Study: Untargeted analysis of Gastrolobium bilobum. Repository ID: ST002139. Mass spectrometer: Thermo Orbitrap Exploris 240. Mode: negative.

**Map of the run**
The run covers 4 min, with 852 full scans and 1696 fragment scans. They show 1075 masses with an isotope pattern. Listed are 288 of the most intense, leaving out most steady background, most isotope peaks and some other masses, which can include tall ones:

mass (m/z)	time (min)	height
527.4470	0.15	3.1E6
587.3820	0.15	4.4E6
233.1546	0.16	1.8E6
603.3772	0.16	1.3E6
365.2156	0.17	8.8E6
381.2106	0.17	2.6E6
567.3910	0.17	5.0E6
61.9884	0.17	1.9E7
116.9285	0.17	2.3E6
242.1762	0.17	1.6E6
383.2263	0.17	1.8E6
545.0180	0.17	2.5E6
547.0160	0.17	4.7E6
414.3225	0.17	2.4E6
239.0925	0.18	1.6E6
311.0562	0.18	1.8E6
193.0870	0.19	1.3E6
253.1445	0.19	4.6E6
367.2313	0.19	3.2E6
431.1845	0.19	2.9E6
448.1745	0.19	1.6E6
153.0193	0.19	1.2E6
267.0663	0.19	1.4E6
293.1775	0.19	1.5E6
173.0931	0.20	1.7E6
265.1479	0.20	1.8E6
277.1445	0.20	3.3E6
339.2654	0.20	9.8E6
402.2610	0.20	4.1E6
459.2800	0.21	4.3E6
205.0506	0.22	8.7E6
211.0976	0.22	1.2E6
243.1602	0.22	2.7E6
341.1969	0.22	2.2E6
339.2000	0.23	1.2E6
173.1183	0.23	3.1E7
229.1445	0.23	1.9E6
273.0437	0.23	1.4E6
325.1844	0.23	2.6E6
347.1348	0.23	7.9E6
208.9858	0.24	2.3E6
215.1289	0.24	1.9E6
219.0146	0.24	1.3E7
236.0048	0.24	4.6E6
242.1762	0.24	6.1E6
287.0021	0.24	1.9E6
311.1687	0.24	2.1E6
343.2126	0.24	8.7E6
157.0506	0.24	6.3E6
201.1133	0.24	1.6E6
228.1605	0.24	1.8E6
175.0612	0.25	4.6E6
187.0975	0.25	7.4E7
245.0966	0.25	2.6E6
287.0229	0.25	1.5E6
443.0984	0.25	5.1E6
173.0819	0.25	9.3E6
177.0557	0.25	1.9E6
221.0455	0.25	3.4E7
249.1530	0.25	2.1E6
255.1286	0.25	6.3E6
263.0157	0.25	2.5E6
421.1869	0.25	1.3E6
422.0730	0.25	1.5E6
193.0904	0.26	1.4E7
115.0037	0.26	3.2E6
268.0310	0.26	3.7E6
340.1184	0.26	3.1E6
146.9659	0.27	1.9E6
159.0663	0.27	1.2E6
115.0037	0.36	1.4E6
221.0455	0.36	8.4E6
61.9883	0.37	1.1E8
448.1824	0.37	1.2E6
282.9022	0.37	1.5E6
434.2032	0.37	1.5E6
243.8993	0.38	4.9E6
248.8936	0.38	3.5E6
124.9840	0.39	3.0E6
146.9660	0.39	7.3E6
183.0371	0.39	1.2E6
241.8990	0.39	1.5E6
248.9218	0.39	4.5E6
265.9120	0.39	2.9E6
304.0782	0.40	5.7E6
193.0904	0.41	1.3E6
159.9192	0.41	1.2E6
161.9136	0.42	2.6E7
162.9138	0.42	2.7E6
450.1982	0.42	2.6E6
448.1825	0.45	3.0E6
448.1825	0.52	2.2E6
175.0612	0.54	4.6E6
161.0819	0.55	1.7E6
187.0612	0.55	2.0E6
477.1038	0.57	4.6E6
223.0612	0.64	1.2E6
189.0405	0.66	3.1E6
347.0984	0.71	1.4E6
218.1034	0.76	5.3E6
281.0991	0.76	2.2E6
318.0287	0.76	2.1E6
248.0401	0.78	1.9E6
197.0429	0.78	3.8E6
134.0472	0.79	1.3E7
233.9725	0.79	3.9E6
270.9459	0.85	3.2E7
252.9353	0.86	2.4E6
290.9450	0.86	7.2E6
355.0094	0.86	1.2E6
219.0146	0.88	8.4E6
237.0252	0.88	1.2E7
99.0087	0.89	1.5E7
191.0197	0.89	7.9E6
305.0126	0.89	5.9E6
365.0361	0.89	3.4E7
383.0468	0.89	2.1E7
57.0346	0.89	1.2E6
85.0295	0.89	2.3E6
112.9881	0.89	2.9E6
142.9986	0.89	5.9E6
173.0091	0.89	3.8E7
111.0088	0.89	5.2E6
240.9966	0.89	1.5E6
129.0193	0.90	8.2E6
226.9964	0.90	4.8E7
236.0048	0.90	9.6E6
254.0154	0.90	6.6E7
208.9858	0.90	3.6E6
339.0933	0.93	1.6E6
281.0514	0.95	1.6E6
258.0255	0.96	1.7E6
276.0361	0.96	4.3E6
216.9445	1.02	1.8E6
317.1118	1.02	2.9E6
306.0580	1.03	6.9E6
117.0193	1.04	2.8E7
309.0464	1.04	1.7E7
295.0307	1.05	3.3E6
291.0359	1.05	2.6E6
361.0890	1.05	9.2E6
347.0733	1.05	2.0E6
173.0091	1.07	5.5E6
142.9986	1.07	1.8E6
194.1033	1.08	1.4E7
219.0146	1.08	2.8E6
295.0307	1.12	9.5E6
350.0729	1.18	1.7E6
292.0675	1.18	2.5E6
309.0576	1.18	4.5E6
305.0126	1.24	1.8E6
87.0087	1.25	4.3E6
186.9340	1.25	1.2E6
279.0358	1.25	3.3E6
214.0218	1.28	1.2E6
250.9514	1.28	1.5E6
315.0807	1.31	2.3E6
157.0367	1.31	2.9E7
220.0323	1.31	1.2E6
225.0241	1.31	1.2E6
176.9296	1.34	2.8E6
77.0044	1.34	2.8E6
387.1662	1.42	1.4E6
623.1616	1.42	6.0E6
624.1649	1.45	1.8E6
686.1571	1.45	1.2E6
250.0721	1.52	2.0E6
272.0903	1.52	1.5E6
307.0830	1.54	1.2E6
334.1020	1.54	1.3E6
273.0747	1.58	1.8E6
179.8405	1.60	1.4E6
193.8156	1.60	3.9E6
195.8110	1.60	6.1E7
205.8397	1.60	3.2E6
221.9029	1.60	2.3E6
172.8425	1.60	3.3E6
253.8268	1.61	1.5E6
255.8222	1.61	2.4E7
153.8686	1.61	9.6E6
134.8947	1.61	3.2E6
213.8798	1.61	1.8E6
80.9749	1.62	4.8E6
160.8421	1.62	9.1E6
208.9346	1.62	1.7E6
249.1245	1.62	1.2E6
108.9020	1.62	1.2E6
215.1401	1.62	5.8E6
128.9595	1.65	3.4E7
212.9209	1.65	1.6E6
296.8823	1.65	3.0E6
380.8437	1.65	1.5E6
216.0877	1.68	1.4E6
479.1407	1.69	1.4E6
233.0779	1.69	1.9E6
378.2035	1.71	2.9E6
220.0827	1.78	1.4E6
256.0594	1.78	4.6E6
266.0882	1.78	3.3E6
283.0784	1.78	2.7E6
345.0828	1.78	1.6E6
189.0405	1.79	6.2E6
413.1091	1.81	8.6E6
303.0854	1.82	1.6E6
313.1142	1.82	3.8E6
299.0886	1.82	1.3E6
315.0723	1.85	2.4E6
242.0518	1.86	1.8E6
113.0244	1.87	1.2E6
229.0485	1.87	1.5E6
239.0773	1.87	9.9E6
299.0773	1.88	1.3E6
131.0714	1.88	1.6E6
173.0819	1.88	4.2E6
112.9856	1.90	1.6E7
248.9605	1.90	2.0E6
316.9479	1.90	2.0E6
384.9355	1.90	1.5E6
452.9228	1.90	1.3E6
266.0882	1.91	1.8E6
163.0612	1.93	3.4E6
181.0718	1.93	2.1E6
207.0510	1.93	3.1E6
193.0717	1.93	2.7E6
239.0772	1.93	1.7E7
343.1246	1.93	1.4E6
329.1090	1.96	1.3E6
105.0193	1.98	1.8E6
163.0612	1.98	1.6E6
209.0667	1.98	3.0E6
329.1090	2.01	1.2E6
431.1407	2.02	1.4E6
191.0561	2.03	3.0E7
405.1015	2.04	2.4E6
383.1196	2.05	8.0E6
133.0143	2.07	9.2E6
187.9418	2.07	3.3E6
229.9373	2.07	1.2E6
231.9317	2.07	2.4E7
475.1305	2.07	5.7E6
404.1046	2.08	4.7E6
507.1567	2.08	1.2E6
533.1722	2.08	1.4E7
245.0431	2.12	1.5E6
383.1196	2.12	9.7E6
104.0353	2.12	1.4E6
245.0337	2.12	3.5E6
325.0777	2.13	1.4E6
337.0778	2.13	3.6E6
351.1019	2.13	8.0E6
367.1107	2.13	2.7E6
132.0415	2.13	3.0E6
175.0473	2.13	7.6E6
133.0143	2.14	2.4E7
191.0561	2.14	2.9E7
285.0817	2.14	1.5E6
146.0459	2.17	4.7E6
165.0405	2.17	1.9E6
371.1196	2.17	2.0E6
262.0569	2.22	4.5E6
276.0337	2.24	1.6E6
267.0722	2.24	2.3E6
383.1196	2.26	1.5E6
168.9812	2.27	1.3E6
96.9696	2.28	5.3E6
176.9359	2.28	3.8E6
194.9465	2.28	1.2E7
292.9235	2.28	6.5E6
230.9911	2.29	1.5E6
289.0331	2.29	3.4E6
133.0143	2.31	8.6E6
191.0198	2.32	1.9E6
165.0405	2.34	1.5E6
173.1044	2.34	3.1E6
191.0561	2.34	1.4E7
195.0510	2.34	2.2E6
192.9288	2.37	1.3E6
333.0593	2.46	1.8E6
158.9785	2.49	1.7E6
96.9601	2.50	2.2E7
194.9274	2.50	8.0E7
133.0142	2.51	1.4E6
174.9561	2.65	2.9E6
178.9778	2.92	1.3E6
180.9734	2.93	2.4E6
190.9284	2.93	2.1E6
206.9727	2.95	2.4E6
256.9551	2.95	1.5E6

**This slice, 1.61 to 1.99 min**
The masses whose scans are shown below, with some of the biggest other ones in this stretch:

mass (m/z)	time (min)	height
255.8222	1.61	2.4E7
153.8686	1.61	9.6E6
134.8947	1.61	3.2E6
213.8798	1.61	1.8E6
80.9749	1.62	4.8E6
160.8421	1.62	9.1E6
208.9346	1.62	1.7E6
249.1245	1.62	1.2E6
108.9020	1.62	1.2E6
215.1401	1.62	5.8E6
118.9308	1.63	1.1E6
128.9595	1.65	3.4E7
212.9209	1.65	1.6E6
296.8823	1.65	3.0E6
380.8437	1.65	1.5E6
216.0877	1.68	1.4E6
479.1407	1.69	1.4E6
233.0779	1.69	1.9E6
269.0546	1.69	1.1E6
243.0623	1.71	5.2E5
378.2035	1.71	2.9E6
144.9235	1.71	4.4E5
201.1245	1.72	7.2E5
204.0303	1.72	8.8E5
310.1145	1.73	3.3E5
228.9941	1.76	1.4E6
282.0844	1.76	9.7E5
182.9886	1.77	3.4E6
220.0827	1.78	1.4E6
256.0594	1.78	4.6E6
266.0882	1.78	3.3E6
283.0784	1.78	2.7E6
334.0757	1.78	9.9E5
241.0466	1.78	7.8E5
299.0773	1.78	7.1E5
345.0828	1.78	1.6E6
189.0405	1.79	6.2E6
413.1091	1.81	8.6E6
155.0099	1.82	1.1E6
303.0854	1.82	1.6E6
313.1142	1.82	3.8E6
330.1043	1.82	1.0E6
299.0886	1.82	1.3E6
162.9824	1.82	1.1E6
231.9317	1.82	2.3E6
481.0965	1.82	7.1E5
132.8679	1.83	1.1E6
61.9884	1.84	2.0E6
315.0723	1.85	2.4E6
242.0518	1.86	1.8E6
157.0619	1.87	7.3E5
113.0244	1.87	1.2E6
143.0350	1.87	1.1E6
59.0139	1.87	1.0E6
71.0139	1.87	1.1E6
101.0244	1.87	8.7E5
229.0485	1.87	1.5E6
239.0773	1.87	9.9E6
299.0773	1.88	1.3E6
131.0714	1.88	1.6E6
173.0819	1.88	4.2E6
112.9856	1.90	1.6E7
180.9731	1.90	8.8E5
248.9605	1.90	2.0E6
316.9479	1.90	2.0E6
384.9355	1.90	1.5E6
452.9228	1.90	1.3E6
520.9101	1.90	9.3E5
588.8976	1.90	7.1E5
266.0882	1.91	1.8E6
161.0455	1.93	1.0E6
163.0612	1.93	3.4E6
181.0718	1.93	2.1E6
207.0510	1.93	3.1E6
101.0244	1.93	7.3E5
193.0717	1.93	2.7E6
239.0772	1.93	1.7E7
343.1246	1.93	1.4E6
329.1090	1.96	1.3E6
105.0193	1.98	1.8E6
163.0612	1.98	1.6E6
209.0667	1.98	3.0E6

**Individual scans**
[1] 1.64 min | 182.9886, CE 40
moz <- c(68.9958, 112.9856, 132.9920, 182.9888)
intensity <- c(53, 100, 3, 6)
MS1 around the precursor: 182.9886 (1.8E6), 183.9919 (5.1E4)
Composition C3HF6O2-; not identified further. This scan alone may not settle the call.
Peaks:
182.9888: precursor
112.9856: C2F3O2- (CHF3 lost)
68.9958: CF3- (C2HF3O2 lost)

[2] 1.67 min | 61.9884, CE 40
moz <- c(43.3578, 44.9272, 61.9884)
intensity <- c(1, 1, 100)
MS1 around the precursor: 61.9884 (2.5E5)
Composition NO3-; not identified further. Possibly formed in the source.

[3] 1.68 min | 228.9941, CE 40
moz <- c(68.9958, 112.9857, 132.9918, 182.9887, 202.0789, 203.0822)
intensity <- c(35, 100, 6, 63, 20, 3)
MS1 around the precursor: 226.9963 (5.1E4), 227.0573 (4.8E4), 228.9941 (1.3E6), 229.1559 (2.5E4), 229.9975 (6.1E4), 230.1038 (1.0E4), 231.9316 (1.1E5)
Composition C4H3F6O4-; not identified further.
Peaks:
182.9887: C3HF6O2- (CH2O2 lost)
132.9918: C2HF4O2- (C2H2F2O2 lost)
112.9857: C2F3O2- (C2H3F3O2 lost)
68.9958: CF3- (C3H3F3O4 lost)

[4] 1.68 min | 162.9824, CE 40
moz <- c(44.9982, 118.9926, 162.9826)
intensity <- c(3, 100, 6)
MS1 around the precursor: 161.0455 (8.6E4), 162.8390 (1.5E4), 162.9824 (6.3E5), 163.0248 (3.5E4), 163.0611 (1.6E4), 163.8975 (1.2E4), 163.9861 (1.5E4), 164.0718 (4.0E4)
Tentative composition C3F5O2-.
Peaks:
162.9826: precursor
118.9926: C2F5- (CO2 lost)
Structure candidates for C3HF5O2 [M-H]-, most likely first:
PFPrA, O=C(O)C(F)(F)C(F)(F)F: 24%
none of these: 76%

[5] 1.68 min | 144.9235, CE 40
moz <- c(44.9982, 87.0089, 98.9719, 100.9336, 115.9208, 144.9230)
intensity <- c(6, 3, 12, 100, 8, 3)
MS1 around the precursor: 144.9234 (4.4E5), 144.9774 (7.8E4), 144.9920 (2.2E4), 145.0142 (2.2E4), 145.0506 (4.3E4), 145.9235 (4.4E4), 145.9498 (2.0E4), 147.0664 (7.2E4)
Reads as inorganic or metal-containing ion.

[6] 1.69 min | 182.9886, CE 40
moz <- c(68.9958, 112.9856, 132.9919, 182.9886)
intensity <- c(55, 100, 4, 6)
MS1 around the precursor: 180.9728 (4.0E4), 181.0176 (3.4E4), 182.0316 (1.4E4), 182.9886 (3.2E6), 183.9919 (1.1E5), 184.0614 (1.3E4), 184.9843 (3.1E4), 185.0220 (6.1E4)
Composition C3HF6O2-; not identified further.
Peaks:
182.9886: precursor
112.9856: C2F3O2- (CHF3 lost)
68.9958: CF3- (C2HF3O2 lost)

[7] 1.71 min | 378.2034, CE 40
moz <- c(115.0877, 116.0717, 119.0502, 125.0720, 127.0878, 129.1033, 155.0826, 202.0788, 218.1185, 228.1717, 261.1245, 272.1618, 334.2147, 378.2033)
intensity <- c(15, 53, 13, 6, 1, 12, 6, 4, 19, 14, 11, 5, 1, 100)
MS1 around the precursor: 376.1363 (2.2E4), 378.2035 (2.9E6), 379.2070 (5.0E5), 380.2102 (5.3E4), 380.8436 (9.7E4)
Likely Val-tyr-val, CC(C)C(N)C(=O)NC(Cc1ccc(O)cc1)C(=O)NC(C(=O)O)C(C)C or a close isomer (C19H29N3O5, [M-H]-).
Peaks:
378.2033: precursor
272.1618: C12H22N3O4- (C7H6O lost)
261.1245: C14H17N2O3- (C5H11NO2 lost)
228.1717: C11H22N3O2- (C8H6O3 lost)
218.1185: C13H16NO2- (C6H12N2O3 lost)
155.0826: C7H11N2O2-
129.1033: C6H13N2O-
125.0720: C6H9N2O-
119.0502: C8H7O-
116.0717: C5H10NO2-
115.0877: C5H11N2O-

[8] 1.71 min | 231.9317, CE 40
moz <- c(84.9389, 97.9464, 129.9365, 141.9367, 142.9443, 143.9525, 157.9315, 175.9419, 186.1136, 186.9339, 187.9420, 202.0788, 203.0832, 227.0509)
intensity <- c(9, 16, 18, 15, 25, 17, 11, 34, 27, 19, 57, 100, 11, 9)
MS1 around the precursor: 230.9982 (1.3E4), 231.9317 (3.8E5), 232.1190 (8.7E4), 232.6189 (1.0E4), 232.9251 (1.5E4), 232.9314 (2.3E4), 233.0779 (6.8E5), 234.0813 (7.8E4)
Reads as inorganic or metal-containing ion.

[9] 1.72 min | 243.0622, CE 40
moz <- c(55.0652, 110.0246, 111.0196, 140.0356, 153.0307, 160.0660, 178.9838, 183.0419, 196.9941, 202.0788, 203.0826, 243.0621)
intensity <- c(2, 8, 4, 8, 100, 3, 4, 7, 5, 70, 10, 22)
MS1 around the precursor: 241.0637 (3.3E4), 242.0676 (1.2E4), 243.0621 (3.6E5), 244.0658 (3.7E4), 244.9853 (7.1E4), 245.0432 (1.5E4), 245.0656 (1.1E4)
[M-H]- of C9H12N2O6; best candidate, uncertain: Pseudouridine, O=c1[nH]cc(C2OC(CO)C(O)C2O)c(=O)[nH]1.
Peaks:
243.0621: precursor
183.0419: C7H7N2O4- (C2H4O2 lost)
153.0307: C6H5N2O3- (C3H6O3 lost)
140.0356: C6H6NO3- (C3H5NO3 lost)
111.0196: C4H3N2O2- (C5H8O4 lost)
110.0246: C5H4NO2- (C4H7NO4 lost)
Structure candidates for C9H12N2O6 [M-H]-, most likely first:
Pseudouridine, O=c1[nH]cc(C2OC(CO)C(O)C2O)c(=O)[nH]1: 50%
O=C1C=NC(C2OC(CO)C(O)C2O)C(=O)N1: 10%
5-(3,4,5-trihydroxyoxan-2-yl)-1H-pyrimidine-2,4-dione, O=c1[nH]cc(C2OCC(O)C(O)C2O)c(=O)[nH]1: 4%
O=c1[nH]cc(C2(O)CC(O)C(CO)O2)c(=O)[nH]1: 3%
O=[N+]([O-])c1c[nH]cc1C1OC(CO)C(O)C1O: 3%
none of these: 30%

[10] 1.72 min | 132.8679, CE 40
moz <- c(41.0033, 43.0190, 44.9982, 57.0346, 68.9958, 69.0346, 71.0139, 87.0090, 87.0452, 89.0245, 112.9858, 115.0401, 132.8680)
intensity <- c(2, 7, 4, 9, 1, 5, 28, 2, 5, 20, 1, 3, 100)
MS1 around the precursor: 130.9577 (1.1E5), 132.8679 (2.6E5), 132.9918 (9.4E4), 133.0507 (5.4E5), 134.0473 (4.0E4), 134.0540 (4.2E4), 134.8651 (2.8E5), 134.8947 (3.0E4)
No confident match or formula. The spectrum may be mixed.

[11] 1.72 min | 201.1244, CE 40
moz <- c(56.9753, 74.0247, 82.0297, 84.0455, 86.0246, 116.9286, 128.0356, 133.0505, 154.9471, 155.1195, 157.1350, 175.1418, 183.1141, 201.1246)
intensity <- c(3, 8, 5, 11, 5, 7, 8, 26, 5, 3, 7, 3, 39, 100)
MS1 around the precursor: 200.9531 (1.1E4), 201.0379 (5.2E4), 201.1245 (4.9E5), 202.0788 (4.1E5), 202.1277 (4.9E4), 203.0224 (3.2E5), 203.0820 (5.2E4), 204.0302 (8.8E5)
Composition C9H17N2O3-; not identified further. Likely class: Carboxylic acids and derivatives.
Peaks:
201.1246: precursor
183.1141: C9H15N2O2- (H2O lost)
157.1350: C8H17N2O- (CO2 lost)
155.1195: C8H15N2O- (CH2O2 lost)
128.0356: C5H6NO3- (C4H11N lost)
86.0246: C3H4NO2- (C6H13NO lost)
84.0455: C4H6NO- (C5H11NO2 lost)
82.0297: C4H4NO- (C5H13NO2 lost)
74.0247: C2H4NO2- (C7H13NO lost)

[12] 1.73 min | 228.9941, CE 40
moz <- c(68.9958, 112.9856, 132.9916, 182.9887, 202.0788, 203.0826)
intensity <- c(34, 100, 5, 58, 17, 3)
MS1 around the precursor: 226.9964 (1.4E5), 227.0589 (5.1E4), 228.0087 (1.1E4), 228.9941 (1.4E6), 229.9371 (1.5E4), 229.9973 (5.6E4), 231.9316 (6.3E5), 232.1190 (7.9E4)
Composition C4H3F6O4-; not identified further. Likely class: Organooxygen compounds.
Peaks:
182.9887: C3HF6O2- (CH2O2 lost)
132.9916: C2HF4O2- (C2H2F2O2 lost)
112.9856: C2F3O2- (C2H3F3O2 lost)
68.9958: CF3- (C3H3F3O4 lost)

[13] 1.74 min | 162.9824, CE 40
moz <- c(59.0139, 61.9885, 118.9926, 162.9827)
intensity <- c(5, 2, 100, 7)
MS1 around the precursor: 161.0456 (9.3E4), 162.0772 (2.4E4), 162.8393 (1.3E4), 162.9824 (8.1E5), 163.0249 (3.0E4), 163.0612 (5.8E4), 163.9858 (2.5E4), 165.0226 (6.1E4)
C3HF5O2, seen as [M-H]-; assigned to PFPrA, O=C(O)C(F)(F)C(F)(F)F.
Peaks:
162.9827: precursor
118.9926: C2F5- (CO2 lost)
Structure candidates for C3HF5O2 [M-H]-, most likely first:
PFPrA, O=C(O)C(F)(F)C(F)(F)F: 93%
none of these: 7%

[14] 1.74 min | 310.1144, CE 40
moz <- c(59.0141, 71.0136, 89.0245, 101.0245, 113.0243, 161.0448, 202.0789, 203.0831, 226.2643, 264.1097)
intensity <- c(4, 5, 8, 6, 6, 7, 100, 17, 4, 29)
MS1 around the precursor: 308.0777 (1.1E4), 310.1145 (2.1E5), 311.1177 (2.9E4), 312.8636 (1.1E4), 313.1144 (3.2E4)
Neutral losses: CH2O2 to 264.1097. Small ions: 113.0243 C5H5O3-, 101.0245 C4H5O3-, 89.0245 C3H5O3-.

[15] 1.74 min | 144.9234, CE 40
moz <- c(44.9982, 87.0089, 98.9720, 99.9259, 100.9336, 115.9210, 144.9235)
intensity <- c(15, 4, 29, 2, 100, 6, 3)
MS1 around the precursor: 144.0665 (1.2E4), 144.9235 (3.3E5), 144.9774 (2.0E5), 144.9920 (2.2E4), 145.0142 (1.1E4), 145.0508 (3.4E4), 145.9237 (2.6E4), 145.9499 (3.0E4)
Reads as inorganic or metal-containing ion.

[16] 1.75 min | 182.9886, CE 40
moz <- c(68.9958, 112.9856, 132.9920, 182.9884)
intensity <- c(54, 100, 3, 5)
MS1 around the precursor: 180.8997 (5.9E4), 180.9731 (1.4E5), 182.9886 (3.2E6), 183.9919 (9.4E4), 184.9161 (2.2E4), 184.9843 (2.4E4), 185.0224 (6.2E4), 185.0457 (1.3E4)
Composition C3HF6O2-; not identified further.
Peaks:
182.9884: precursor
112.9856: C2F3O2- (CHF3 lost)
68.9958: CF3- (C2HF3O2 lost)

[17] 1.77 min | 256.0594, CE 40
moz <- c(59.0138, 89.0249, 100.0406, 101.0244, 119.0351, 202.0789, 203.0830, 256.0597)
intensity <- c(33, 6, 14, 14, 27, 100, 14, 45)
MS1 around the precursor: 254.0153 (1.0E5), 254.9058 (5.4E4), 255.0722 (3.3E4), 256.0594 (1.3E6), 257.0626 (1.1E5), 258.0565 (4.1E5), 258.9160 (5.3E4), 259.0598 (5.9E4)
Composition C8H15ClNO6-; not identified further. Another ion of the same compound would help confirm this.

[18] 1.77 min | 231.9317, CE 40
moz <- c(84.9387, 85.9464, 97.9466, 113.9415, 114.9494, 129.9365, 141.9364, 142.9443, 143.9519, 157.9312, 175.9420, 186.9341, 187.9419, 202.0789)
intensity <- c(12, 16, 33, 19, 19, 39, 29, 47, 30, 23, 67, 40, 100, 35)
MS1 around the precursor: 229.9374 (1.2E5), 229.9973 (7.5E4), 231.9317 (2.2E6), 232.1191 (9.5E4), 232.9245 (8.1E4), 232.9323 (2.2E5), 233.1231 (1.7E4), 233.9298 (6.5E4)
Reads as inorganic or metal-containing ion.

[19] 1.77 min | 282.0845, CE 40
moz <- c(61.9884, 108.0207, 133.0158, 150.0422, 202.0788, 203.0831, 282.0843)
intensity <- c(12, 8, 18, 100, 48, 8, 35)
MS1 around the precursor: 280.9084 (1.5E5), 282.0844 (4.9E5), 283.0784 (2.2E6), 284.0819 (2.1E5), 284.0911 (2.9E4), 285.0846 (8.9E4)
Composition C10H12N5O5-; not identified further. Likely class: Purine nucleosides.
Peaks:
282.0843: precursor
150.0422: C5H4N5O- (C5H8O4 lost)
108.0207: C4H2N3O- (C6H10N2O4 lost)

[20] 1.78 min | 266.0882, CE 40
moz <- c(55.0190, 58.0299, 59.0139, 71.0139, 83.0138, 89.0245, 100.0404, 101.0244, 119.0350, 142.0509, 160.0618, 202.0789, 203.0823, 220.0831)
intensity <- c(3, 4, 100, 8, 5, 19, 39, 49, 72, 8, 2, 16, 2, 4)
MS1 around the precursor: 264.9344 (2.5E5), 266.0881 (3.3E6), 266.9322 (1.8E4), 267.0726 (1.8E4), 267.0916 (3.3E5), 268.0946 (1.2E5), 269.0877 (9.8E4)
Comes out with scan 17, and the two masses fit one molecule, C8H15NO6, as [M+Cl]- there and [M+HCOO]- here. Putatively N-acetylglucosamine (C8H15NO6, [M+HCOO]-): CC(O)=NC1C(O)OC(CO)C(O)C1O The isomer N-Acetyl-D-Mannosamine (CC(O)=NC(C=O)C(O)C(O)C(O)CO) fits about as well. Compound class: Organic oxygen compounds > Organooxygen compounds.
Peaks:
160.0618: C6H10NO4- (C3H6O4 lost)
142.0509: C6H8NO3- (C3H8O5 lost)
119.0350: C4H7O4- (C5H9NO4 lost)
101.0244: C4H5O3- (C5H11NO5 lost)
100.0404: C4H6NO2- (C5H10O6 lost)
89.0245: C3H5O3- (C6H11NO5 lost)
83.0138: C4H3O2- (C5H13NO6 lost)
71.0139: C3H3O2- (C6H13NO6 lost)
59.0139: C2H3O2-
58.0299: C2H4NO-
55.0190: C3H3O-

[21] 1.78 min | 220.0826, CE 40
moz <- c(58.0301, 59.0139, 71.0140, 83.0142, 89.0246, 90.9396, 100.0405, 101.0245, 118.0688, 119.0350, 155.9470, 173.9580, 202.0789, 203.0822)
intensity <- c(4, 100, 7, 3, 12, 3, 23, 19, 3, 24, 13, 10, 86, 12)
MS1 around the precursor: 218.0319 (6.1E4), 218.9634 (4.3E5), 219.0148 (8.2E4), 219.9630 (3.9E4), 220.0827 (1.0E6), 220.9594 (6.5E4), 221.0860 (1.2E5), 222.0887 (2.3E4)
Comes out with scan 20, and the two masses fit one molecule, C8H15NO6, as [M+HCOO]- there and [M-H]- here. That would make the ion C8H14NO6-.
Peaks:
119.0350: C4H7O4- (C4H7NO2 lost)
101.0245: C4H5O3- (C4H9NO3 lost)
100.0405: C4H6NO2- (C4H8O4 lost)
89.0246: C3H5O3- (C5H9NO3 lost)
71.0140: C3H3O2- (C5H11NO4 lost)
59.0139: C2H3O2- (C6H11NO4 lost)
58.0301: C2H4NO- (C6H10O5 lost)

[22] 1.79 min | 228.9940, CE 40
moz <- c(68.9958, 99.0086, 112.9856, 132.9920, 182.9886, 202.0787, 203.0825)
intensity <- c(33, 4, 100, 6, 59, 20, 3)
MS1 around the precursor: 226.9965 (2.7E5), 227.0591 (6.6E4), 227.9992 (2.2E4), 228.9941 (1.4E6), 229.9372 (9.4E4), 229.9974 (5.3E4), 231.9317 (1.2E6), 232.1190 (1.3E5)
Composition C4H3F6O4-; not identified further. Likely class: Organooxygen compounds.
Peaks:
182.9886: C3HF6O2- (CH2O2 lost)
132.9920: C2HF4O2- (C2H2F2O2 lost)
112.9856: C2F3O2- (C2H3F3O2 lost)
68.9958: CF3- (C3H3F3O4 lost)

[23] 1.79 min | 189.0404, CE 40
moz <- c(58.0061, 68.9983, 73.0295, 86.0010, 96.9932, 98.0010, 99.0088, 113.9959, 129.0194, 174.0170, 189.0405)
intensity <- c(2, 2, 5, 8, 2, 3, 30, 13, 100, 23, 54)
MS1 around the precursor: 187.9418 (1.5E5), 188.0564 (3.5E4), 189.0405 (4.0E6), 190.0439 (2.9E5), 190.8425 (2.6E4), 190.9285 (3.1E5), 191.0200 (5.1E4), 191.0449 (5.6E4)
Composition C7H9O6-; not identified further.
Peaks:
189.0405: precursor
174.0170: C6H6O6-•
129.0194: C5H5O4- (C2H4O2 lost)
113.9959: C4H2O4-•
99.0088: C4H3O3- (C3H6O3 lost)
73.0295: C3H5O2- (C4H4O4 lost)

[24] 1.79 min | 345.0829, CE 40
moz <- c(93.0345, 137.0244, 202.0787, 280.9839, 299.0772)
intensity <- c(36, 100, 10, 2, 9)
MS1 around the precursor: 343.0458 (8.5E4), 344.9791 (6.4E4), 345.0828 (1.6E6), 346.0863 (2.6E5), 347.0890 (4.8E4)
Composition C14H17O10-; not identified further.
Peaks:
299.0772: C13H15O8- (CH2O2 lost)
137.0244: C7H5O3-
93.0345: C6H5O-

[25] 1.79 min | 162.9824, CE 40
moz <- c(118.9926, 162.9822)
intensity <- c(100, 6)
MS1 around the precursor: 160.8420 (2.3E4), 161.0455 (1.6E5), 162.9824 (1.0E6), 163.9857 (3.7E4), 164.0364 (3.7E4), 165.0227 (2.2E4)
C3HF5O2, seen as [M-H]-; assigned to PFPrA, O=C(O)C(F)(F)C(F)(F)F.
Peaks:
162.9822: precursor
118.9926: C2F5- (CO2 lost)
Structure candidates for C3HF5O2 [M-H]-, most likely first:
PFPrA, O=C(O)C(F)(F)C(F)(F)F: 93%
none of these: 7%

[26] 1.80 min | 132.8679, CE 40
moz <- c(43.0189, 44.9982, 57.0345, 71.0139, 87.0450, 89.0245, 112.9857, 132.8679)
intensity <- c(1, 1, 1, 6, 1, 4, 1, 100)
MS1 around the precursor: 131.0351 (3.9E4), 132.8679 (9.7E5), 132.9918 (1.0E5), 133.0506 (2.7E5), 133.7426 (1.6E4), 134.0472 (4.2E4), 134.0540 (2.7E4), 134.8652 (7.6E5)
No confident match or formula.

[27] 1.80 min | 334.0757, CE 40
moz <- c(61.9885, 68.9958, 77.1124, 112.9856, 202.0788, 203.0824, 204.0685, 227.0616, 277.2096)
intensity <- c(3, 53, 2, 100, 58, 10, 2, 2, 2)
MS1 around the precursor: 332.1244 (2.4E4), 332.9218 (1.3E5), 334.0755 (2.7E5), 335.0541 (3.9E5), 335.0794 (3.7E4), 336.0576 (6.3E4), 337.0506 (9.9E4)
Elutes with scan 20, and together they fit one molecule, C8H15NO6, as [M+HCOO]- there and [M+HCOO+HCOONa]- here. So this ion is probably C10H17NNaO10-.
Peaks:
112.9856: C2H2NaO4-
68.9958: CH2NaO2-

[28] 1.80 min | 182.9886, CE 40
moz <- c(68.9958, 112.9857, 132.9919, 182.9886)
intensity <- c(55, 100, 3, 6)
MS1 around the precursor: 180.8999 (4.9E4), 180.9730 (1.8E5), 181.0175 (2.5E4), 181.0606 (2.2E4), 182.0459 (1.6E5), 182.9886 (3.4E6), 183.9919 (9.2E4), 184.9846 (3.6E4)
Tentative composition C3HF6O2-.
Peaks:
182.9886: precursor
112.9857: C2F3O2- (CHF3 lost)
68.9958: CF3- (C2HF3O2 lost)

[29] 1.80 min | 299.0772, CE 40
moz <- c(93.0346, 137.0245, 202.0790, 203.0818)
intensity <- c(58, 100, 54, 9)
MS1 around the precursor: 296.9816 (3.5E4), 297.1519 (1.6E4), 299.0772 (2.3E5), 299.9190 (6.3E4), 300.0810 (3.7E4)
C13H15O8-; most likely C13H16O8 as [M-H]-. No structure assigned.
Peaks:
137.0245: C7H5O3- (C6H10O5 lost)
93.0346: C6H5O-
Structure candidates for C13H16O8 [M-H]-, most likely first:
Benzoic acid + 1O, O-Hex, O=C(O)c1ccc(OC2OC(CO)C(O)C(O)C2O)cc1: 6%
O=C(O)c1cccc(OC2OC(CO)C(O)C(O)C2O)c1: 4%
none of these: 90%

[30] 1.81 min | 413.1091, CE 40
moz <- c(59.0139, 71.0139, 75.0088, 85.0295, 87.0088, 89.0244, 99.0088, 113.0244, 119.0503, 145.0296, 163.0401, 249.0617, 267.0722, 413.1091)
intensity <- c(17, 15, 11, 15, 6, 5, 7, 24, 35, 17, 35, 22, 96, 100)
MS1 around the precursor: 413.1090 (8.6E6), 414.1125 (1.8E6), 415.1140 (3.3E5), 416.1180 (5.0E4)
Composition C18H21O11-; not identified further.
Peaks:
413.1091: precursor
267.0722: C9H15O9- (C9H6O2 lost)
249.0617: C9H13O8- (C9H8O3 lost)
163.0401: C9H7O3-
145.0296: C9H5O2-
119.0503: C8H7O-
113.0244: C5H5O3-
99.0088: C4H3O3-
89.0244: C3H5O3-
87.0088: C3H3O3-
85.0295: C4H5O2-
75.0088: C2H3O3-
71.0139: C3H3O2-
59.0139: C2H3O2-

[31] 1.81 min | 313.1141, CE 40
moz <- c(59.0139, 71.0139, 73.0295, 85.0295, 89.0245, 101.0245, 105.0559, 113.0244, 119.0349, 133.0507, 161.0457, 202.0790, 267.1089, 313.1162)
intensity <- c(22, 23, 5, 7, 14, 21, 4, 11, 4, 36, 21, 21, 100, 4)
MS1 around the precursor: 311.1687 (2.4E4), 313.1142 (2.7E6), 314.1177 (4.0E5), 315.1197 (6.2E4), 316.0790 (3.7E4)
Composition C11H21O10-; not identified further.
Peaks:
313.1162: precursor
267.1089: C10H19O8- (CH2O2 lost)
161.0457: C6H9O5- (C5H12O5 lost)
133.0507: C5H9O4- (C6H12O6 lost)
119.0349: C4H7O4- (C7H14O6 lost)
113.0244: C5H5O3-
105.0559: C4H9O3-
101.0245: C4H5O3-
89.0245: C3H5O3-
85.0295: C4H5O2-
73.0295: C3H5O2-
71.0139: C3H3O2-
59.0139: C2H3O2-

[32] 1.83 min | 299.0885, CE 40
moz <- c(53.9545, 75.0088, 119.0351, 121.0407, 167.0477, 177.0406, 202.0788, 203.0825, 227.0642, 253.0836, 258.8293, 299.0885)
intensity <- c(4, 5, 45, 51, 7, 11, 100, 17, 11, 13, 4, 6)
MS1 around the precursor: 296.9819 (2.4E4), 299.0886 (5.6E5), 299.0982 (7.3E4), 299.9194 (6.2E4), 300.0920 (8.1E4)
Tentative composition C12H15N2O7-.

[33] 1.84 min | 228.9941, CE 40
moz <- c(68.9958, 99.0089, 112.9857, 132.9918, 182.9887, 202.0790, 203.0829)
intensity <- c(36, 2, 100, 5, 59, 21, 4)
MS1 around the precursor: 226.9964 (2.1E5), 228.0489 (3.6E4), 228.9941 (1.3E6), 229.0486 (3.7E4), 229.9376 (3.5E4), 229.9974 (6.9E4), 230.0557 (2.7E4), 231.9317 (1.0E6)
Composition C4H3F6O4-; not identified further. Likely class: Organooxygen compounds.
Peaks:
182.9887: C3HF6O2- (CH2O2 lost)
132.9918: C2HF4O2- (C2H2F2O2 lost)
112.9857: C2F3O2- (C2H3F3O2 lost)
68.9958: CF3- (C3H3F3O4 lost)

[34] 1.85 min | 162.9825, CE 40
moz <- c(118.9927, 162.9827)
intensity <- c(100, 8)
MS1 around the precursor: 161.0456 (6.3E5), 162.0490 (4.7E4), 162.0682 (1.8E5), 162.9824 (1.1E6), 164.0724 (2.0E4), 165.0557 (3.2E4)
C3HF5O2, seen as [M-H]-; assigned to PFPrA, O=C(O)C(F)(F)C(F)(F)F.
Peaks:
162.9827: precursor
118.9927: C2F5- (CO2 lost)
Structure candidates for C3HF5O2 [M-H]-, most likely first:
PFPrA, O=C(O)C(F)(F)C(F)(F)F: 93%
none of these: 7%

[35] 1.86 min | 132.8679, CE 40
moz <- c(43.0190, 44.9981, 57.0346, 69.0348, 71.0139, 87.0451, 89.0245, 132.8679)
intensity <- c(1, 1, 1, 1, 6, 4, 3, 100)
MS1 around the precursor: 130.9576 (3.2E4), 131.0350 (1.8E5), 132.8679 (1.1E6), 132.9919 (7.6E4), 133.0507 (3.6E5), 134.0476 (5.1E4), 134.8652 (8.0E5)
Unknown.

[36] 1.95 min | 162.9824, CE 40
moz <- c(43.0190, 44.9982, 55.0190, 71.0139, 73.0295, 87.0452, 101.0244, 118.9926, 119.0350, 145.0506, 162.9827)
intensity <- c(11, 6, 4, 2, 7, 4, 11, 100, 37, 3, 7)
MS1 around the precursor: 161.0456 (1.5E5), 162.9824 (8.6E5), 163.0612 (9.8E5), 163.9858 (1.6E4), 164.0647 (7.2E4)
[M-H]- of C3HF5O2, probably PFPrA, O=C(O)C(F)(F)C(F)(F)F. Likely class: Alkyl halides. The spectrum may be mixed.
Peaks:
162.9827: precursor
118.9926: C2F5- (CO2 lost)
Structure candidates for C3HF5O2 [M-H]-, most likely first:
PFPrA, O=C(O)C(F)(F)C(F)(F)F: 77%
none of these: 23%

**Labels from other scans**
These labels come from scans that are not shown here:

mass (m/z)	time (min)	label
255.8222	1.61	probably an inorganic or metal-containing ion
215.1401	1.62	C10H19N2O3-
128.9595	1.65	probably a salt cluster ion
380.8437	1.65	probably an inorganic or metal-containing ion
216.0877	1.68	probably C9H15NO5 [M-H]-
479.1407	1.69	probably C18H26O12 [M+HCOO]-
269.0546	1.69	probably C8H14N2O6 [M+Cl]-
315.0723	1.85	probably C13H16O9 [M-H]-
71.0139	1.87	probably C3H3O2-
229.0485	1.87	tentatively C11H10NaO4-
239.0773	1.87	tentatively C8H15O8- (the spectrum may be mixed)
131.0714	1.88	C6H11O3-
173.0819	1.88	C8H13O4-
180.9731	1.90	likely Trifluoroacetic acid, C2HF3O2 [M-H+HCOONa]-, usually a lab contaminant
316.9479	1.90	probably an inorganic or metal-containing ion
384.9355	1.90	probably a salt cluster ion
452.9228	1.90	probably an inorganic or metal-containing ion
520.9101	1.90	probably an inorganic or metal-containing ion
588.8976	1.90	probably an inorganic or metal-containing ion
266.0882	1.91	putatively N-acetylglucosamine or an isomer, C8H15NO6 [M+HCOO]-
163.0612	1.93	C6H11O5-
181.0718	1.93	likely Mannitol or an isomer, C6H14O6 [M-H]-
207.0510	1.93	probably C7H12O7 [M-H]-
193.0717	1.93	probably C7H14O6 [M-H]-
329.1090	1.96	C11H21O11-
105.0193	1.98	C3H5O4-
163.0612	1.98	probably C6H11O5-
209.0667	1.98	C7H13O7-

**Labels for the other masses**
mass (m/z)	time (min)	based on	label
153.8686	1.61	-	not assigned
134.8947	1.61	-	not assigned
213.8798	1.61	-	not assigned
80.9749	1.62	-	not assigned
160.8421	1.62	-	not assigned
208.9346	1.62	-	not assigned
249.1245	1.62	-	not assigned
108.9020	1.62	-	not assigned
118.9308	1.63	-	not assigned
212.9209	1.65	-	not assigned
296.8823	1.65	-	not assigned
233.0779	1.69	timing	probably [M-H]- of the molecule that gives 269.0546 (C8H14N2O6)
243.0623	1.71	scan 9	tentatively Pseudouridine, C9H12N2O6 [M-H]-
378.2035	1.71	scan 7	likely Val-tyr-val or an isomer, C19H29N3O5 [M-H]-
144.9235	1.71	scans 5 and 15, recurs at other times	probably an inorganic or metal-containing ion (perhaps background, or a peak's tail)
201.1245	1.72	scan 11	C9H17N2O3-
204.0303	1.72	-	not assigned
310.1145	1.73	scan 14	not assigned
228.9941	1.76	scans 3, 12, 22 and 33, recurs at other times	C4H3F6O4- (perhaps background, or a peak's tail)
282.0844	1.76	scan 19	C10H12N5O5-
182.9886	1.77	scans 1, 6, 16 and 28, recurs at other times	probably C3HF6O2- (perhaps background, or a peak's tail)
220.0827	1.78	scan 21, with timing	probably [M-H]- of the molecule that gives 266.0882 (putatively N-acetylglucosamine or an isomer)
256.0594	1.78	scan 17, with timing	probably [M+Cl]- of the molecule that gives 266.0882 (putatively N-acetylglucosamine or an isomer)
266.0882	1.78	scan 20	putatively N-acetylglucosamine or an isomer, C8H15NO6 [M+HCOO]-
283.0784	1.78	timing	probably [M+NO3]- of the molecule that gives 266.0882 (putatively N-acetylglucosamine or an isomer)
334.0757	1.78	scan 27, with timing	probably [M+HCOO+HCOONa]- of the molecule that gives 266.0882 (putatively N-acetylglucosamine or an isomer)
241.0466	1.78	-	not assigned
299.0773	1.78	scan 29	probably C13H16O8 [M-H]-
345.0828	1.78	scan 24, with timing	probably [M+HCOO]- of the molecule that gives 299.0773 (C13H16O8)
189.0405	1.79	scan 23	C7H9O6-
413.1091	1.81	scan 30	C18H21O11-
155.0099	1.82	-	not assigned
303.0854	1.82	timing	probably [M+Cl]- of the molecule that gives 313.1142 (C10H20O8)
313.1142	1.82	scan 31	C11H21O10-, which with 303.0854 and 330.1043 fits [M+HCOO]- of C10H20O8
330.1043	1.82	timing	probably [M+NO3]- of the molecule that gives 313.1142 (C10H20O8)
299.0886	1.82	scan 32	tentatively C12H15N2O7-
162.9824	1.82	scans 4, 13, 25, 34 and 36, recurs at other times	PFPrA, C3HF5O2 [M-H]- (perhaps background, or a peak's tail)
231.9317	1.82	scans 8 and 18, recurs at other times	probably an inorganic or metal-containing ion (perhaps background, or a peak's tail)
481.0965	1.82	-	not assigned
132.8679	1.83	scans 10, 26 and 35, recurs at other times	not assigned (perhaps background, or a peak's tail)
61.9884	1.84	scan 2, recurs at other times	probably NO3- (perhaps background, or a peak's tail)
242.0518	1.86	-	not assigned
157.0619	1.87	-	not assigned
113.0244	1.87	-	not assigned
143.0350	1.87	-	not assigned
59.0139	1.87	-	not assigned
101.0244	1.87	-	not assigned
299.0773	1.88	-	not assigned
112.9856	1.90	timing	probably [M-H]- of the molecule that gives 180.9731 (likely Trifluoroacetic acid), usually a lab contaminant
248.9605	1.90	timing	probably [2M+Na-2H]- of the molecule that gives 180.9731 (likely Trifluoroacetic acid), usually a lab contaminant
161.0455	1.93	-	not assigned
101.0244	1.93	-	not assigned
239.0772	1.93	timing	probably [M+HCOO]- of the molecule that gives 193.0717 (C7H14O6)
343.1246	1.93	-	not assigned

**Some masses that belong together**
- At 1.69 min, 2 masses probably come from one molecule, C8H14N2O6: 269.0546 [M+Cl]- and 233.0779 [M-H]-.
- At 1.78 min, 5 masses probably come from one molecule, putatively N-acetylglucosamine or an isomer (C8H15NO6): 266.0882 [M+HCOO]-, 220.0827 [M-H]-, 256.0594 [M+Cl]-, 283.0784 [M+NO3]- and 334.0757 [M+HCOO+HCOONa]-.
- At 1.78 min, 2 masses probably come from one molecule, C13H16O8: 299.0773 [M-H]- and 345.0828 [M+HCOO]-.
- At 1.82 min, 3 masses probably come from one molecule, C10H20O8: 313.1142 [M+HCOO]-, 303.0854 [M+Cl]- and 330.1043 [M+NO3]-.
- At 1.90 min, 3 masses probably come from one molecule, likely Trifluoroacetic acid (C2HF3O2), usually a lab contaminant: 180.9731 [M-H+HCOONa]-, 112.9856 [M-H]- and 248.9605 [2M+Na-2H]-.
- At 1.93 min, 2 masses probably come from one molecule, C7H14O6: 193.0717 [M-H]- and 239.0772 [M+HCOO]-.